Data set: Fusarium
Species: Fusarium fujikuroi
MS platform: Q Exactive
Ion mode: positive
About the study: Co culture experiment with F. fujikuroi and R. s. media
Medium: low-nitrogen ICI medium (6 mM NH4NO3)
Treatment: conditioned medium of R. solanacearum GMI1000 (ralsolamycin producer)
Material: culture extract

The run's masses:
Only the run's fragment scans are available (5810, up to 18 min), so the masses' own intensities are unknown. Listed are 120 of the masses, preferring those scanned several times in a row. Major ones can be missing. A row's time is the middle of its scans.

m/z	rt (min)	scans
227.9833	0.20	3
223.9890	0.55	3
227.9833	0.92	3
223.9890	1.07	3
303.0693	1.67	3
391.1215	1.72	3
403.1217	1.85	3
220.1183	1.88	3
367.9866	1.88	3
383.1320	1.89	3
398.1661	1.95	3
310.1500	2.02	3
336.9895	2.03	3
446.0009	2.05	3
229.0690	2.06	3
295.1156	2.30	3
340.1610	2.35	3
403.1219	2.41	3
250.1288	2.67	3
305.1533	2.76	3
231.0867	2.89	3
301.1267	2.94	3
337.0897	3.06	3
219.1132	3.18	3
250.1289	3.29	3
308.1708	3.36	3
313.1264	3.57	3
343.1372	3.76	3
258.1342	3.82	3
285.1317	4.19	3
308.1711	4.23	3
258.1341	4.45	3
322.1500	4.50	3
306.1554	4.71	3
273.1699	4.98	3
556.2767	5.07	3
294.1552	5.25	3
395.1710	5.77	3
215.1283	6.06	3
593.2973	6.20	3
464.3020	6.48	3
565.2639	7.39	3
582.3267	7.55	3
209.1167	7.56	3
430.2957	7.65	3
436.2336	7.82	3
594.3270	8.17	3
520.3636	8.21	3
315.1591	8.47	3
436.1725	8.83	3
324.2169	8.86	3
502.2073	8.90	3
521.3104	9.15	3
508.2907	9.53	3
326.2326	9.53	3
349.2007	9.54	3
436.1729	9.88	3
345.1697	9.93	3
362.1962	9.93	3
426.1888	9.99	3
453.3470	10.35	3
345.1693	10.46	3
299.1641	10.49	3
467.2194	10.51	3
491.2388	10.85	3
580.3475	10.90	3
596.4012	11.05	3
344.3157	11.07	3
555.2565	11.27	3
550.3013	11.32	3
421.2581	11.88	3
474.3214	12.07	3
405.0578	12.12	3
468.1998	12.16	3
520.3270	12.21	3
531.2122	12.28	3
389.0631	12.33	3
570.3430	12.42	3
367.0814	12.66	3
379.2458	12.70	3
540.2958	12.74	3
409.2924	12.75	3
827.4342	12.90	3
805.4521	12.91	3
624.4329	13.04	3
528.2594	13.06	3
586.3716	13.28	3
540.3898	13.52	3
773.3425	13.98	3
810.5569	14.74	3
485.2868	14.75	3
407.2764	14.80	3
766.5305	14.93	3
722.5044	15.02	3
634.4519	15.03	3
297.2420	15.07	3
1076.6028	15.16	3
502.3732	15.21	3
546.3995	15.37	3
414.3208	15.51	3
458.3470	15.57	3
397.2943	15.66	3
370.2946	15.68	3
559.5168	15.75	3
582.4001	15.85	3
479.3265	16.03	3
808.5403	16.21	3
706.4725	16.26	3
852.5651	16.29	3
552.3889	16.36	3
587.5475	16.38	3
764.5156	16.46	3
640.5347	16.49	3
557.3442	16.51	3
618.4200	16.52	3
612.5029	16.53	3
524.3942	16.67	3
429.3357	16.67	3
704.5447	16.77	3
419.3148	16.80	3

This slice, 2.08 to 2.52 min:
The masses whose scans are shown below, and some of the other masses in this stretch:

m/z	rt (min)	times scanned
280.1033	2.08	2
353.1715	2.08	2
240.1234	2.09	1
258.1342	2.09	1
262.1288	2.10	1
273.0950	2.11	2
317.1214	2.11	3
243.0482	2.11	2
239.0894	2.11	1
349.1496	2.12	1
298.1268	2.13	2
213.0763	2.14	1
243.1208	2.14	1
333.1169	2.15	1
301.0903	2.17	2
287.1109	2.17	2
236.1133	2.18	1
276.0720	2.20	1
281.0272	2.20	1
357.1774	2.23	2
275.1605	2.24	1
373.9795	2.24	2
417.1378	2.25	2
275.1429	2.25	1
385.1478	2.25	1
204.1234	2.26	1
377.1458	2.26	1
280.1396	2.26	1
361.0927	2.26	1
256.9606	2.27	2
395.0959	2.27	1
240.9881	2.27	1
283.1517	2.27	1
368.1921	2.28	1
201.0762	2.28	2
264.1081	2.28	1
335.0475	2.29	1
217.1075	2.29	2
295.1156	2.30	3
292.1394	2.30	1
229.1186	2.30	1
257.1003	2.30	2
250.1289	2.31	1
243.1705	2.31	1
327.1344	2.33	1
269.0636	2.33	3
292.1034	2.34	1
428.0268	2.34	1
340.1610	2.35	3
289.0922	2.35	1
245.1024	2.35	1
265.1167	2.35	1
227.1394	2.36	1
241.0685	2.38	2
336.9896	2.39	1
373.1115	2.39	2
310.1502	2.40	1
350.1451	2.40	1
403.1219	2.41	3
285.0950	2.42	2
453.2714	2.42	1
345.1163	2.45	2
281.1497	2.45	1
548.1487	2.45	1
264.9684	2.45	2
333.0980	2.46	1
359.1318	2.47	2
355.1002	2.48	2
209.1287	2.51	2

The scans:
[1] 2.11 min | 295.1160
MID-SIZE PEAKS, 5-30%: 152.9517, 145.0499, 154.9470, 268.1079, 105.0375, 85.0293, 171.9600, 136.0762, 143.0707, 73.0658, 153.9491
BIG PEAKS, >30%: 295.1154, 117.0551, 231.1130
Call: Low-mass fragments fit 136.0762 C8H10NO+, 117.0551 C5H9O3+, 85.0293 C4H5O2+, 73.0658 C4H9O+.

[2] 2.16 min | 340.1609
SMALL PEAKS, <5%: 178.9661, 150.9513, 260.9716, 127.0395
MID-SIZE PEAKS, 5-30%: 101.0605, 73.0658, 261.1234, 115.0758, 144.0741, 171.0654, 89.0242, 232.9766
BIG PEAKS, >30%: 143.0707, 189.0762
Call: Ion formula probably C13H26NO9+. Another ion of the same compound would help confirm this. Estimated probability 0.52.

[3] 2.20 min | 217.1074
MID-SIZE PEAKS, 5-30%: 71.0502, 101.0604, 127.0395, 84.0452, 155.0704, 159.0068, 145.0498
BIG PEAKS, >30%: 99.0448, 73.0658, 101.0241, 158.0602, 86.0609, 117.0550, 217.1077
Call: Neutral losses: C6H10O4 to 71.0502. Ion formula probably C10H17O5+. The call may need more than this one scan. Estimated probability 0.60.

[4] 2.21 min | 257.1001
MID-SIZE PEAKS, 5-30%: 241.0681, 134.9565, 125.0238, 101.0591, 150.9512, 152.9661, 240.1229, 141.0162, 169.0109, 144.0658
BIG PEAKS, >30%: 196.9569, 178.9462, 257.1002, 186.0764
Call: No annotation.

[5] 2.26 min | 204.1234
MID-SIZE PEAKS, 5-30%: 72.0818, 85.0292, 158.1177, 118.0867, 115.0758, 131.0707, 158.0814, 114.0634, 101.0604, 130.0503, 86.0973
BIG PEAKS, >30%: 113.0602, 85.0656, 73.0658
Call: The ion is C9H18NO4+. Estimated probability 0.95.

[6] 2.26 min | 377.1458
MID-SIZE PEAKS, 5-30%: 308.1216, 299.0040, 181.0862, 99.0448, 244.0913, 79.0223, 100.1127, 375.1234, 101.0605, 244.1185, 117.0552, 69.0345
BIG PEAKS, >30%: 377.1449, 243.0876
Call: Peaks explained: 181.0862 C10H13O3+, 99.0448 C5H7O2+. [M+H]+ of C17H20N4O6; best candidate, uncertain: Riboflavin, Cc1cc2nc3c(=O)[nH]c(=O)nc-3n(CC(O)C(O)C(O)CO)c2cc1C. Estimated probability 0.61. Class: Pteridines and derivatives.
Candidates for C17H20N4O6 [M+H]+, with the chance of each: Riboflavin, Cc1cc2nc3c(=O)[nH]c(=O)nc-3n(CC(O)C(O)C(O)CO)c2cc1C (0.61); Cc1ccc2c(nc3c(=O)[nH]c(=O)nc-3n2CC(O)C(O)C(O)CO)c1C (0.10); something else (0.29)

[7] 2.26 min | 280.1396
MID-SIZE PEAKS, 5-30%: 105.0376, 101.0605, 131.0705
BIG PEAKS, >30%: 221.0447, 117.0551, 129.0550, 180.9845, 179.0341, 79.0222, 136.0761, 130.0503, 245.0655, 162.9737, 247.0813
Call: Ion formula probably C11H22NO7+. A better scan would help confirm this. Estimated probability 0.85.

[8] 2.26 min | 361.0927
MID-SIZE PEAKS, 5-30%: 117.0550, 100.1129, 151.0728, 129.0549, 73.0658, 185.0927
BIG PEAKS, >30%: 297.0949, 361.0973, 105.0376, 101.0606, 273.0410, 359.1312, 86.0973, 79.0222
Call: Low-mass fragments fit 117.0550 C5H9O3+, 101.0606 C5H9O2+, 100.1129 C6H14N+, 86.0973 C5H12N+, 73.0658 C4H9O+. Commonly read as 86.0973 (leucine or isoleucine immonium), though other structures fit.

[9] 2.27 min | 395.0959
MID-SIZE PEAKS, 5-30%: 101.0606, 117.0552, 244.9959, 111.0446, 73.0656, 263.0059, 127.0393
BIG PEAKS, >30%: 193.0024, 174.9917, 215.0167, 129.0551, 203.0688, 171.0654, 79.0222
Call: Low-mass fragments fit 129.0551 C6H9O3+, 117.0552 C5H9O3+, 111.0446 C6H7O2+, 101.0606 C5H9O2+, 73.0656 C4H9O+.

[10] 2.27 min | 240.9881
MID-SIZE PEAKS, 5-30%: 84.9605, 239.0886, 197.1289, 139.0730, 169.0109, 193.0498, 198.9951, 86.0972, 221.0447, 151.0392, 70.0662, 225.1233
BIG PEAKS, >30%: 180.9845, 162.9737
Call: Not annotated.

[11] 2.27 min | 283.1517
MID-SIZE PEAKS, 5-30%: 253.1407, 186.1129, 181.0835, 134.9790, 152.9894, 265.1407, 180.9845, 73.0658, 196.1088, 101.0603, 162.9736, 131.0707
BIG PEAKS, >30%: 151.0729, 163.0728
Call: Low-mass fragments fit 131.0707 C6H11O3+, 101.0603 C5H9O2+, 73.0658 C4H9O+.

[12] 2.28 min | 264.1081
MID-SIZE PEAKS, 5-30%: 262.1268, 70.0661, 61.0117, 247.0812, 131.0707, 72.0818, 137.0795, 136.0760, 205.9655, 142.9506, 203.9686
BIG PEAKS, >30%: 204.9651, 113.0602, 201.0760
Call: Low-mass fragments fit 131.0707 C6H11O3+, 113.0602 C6H9O2+, 72.0818 C4H10N+, 70.0661 C4H8N+. Commonly read as 70.0661 (proline immonium), though other structures fit.

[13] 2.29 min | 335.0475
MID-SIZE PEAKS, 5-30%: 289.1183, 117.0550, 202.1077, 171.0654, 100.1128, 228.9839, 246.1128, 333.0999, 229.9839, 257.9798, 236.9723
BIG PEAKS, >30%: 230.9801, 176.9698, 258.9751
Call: Low-mass fragments fit 117.0550 C5H9O3+, 100.1128 C6H14N+. Ranked ion formulas (unconfirmed): C10H15N4O5S2+, score 0.14.

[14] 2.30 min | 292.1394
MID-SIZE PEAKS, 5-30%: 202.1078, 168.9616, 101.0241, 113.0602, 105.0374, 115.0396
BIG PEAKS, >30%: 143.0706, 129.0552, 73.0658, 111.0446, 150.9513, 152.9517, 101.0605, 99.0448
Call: C12H22NO7+; most likely C12H21NO7 as [M+H]+. No structure assigned. A better scan would help confirm this. Estimated probability 0.78.

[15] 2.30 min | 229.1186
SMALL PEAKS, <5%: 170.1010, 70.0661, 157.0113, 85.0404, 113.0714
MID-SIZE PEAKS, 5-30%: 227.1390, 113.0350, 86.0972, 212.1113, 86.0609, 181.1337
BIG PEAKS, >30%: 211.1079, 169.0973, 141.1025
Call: C10H17N2O4+; most likely C10H16N2O4 as [M+H]+. No structure assigned. Estimated probability 0.98. Class: Carboxylic acids and derivatives.

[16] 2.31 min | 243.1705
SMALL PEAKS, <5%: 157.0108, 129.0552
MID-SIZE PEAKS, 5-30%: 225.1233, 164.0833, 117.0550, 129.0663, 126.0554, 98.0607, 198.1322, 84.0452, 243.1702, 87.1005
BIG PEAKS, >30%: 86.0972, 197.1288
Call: The ion is C12H23N2O3+. Estimated probability 0.95. Class: Carboxylic acids and derivatives.

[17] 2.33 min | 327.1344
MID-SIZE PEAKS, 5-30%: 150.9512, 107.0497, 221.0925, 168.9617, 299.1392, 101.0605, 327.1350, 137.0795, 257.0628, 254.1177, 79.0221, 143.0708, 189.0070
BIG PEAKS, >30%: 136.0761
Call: Low-mass fragments fit 143.0708 C7H11O3+, 136.0761 C8H10NO+, 107.0497 C7H7O+, 101.0605 C5H9O2+. Commonly read as 136.0761 (tyrosine immonium), though other structures fit. Ranked ion formulas (unconfirmed): C18H19N2O4+, score 0.30.

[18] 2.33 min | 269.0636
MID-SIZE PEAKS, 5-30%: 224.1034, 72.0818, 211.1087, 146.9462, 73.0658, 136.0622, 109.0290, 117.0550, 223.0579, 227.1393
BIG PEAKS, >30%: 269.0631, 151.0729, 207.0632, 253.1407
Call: Neutral losses: CH2O2 to 223.0579. Low-mass fragments fit 117.0550 C5H9O3+, 109.0290 C6H5O2+, 73.0658 C4H9O+.

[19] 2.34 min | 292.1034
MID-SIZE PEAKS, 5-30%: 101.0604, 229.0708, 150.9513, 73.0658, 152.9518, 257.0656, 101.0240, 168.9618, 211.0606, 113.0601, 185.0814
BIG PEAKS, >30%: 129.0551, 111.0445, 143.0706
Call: Low-mass fragments fit 129.0551 C6H9O3+, 111.0445 C6H7O2+, 101.0604 C5H9O2+, 101.0240 C4H5O3+, 73.0658 C4H9O+. Ranked ion formulas (unconfirmed): C11H18NO8+, score 0.49.

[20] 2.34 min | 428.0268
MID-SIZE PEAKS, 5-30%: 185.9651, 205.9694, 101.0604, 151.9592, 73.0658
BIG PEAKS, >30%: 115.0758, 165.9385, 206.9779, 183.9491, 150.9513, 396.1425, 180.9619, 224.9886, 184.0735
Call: Likely inorganic or metal-containing ion. Estimated probability 0.80.

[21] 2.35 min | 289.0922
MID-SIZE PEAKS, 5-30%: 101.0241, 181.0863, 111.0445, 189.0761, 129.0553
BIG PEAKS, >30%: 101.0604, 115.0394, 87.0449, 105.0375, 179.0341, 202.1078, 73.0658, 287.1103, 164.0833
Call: Low-mass fragments fit 115.0394 C5H7O3+, 101.0604 C5H9O2+, 101.0241 C4H5O3+, 87.0449 C4H7O2+, 73.0658 C4H9O+.

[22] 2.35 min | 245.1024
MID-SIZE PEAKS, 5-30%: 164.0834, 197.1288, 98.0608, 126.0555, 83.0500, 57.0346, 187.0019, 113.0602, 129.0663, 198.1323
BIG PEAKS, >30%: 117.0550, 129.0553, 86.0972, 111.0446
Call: Neutral losses: C6H10O5 to 83.0500. Low-mass fragments fit 129.0553 C6H9O3+, 117.0550 C5H9O3+, 111.0446 C6H7O2+, 98.0608 C5H8NO+, 86.0972 C5H12N+. Commonly read as 86.0972 (leucine or isoleucine immonium), though other structures fit.

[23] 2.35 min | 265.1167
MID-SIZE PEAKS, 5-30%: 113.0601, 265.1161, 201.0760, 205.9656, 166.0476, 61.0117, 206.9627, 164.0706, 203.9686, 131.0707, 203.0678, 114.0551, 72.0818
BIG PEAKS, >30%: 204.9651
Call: Ion formula probably C11H18N2NaO4+. Another ion of the same compound would help confirm this. Some main peaks are unassigned, so the spectrum may be mixed.

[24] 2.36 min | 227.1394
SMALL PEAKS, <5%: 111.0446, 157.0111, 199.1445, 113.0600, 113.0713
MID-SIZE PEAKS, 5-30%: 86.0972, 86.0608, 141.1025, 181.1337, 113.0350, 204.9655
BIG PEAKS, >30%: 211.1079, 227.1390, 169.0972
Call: The ion is C11H19N2O3+. Estimated probability 1.00. Class: Carboxylic acids and derivatives.

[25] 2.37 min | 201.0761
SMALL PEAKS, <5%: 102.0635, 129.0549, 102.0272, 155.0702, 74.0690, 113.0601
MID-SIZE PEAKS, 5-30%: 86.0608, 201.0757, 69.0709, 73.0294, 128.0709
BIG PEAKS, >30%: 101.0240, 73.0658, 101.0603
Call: Ion formula probably C9H13O5+. A better scan would help confirm this. Estimated probability 0.75.

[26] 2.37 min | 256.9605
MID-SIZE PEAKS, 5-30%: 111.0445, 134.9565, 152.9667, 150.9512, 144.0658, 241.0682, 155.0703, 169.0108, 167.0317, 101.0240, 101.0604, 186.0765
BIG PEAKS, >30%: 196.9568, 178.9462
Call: Likely inorganic or metal-containing ion. A better scan would help confirm this. Estimated probability 0.78.

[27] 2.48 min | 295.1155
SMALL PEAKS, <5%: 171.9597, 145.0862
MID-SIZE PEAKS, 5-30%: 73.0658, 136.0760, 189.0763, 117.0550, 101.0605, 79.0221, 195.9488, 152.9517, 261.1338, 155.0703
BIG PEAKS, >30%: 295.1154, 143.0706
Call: Low-mass fragments fit 117.0550 C5H9O3+, 101.0605 C5H9O2+, 73.0658 C4H9O+.

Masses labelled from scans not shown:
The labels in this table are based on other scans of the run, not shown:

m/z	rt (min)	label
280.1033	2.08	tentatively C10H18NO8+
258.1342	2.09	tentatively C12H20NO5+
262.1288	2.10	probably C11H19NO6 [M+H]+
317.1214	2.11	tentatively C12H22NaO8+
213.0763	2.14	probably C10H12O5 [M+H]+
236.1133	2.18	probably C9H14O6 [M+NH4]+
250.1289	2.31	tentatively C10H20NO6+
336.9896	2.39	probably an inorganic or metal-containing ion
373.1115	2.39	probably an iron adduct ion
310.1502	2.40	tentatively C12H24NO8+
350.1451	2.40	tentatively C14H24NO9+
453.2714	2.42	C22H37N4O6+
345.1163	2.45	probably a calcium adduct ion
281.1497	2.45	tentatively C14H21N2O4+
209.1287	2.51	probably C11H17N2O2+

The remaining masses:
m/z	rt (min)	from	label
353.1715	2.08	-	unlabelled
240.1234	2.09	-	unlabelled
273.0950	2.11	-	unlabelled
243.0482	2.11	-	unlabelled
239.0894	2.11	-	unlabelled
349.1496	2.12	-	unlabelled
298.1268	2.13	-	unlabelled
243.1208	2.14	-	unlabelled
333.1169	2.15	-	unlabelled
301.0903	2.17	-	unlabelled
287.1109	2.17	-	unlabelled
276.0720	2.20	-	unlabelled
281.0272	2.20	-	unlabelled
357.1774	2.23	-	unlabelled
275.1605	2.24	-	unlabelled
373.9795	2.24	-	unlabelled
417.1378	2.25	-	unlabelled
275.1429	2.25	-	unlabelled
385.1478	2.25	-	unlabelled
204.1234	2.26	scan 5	C9H18NO4+
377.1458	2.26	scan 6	tentatively Riboflavin, C17H20N4O6 [M+H]+
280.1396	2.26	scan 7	tentatively C11H22NO7+
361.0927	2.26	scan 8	unlabelled
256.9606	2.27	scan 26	probably an inorganic or metal-containing ion
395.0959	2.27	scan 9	unlabelled
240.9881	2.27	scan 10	unlabelled
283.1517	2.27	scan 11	unlabelled
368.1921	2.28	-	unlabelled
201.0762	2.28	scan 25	tentatively C9H13O5+
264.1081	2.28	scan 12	unlabelled
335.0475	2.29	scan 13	unlabelled
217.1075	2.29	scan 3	tentatively C10H17O5+
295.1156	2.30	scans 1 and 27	unlabelled
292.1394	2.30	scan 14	probably C12H21NO7 [M+H]+
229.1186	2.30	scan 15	probably C10H16N2O4 [M+H]+
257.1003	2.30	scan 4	unlabelled
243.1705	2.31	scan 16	C12H23N2O3+
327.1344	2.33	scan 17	unlabelled
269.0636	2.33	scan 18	unlabelled
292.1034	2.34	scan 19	unlabelled
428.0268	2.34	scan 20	probably an inorganic or metal-containing ion
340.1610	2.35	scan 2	tentatively C13H26NO9+
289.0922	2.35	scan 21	unlabelled
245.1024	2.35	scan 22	unlabelled
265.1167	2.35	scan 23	tentatively C11H18N2NaO4+ (the spectrum may be mixed)
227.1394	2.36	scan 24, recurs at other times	C11H19N2O3+ (perhaps background, or a peak's tail)
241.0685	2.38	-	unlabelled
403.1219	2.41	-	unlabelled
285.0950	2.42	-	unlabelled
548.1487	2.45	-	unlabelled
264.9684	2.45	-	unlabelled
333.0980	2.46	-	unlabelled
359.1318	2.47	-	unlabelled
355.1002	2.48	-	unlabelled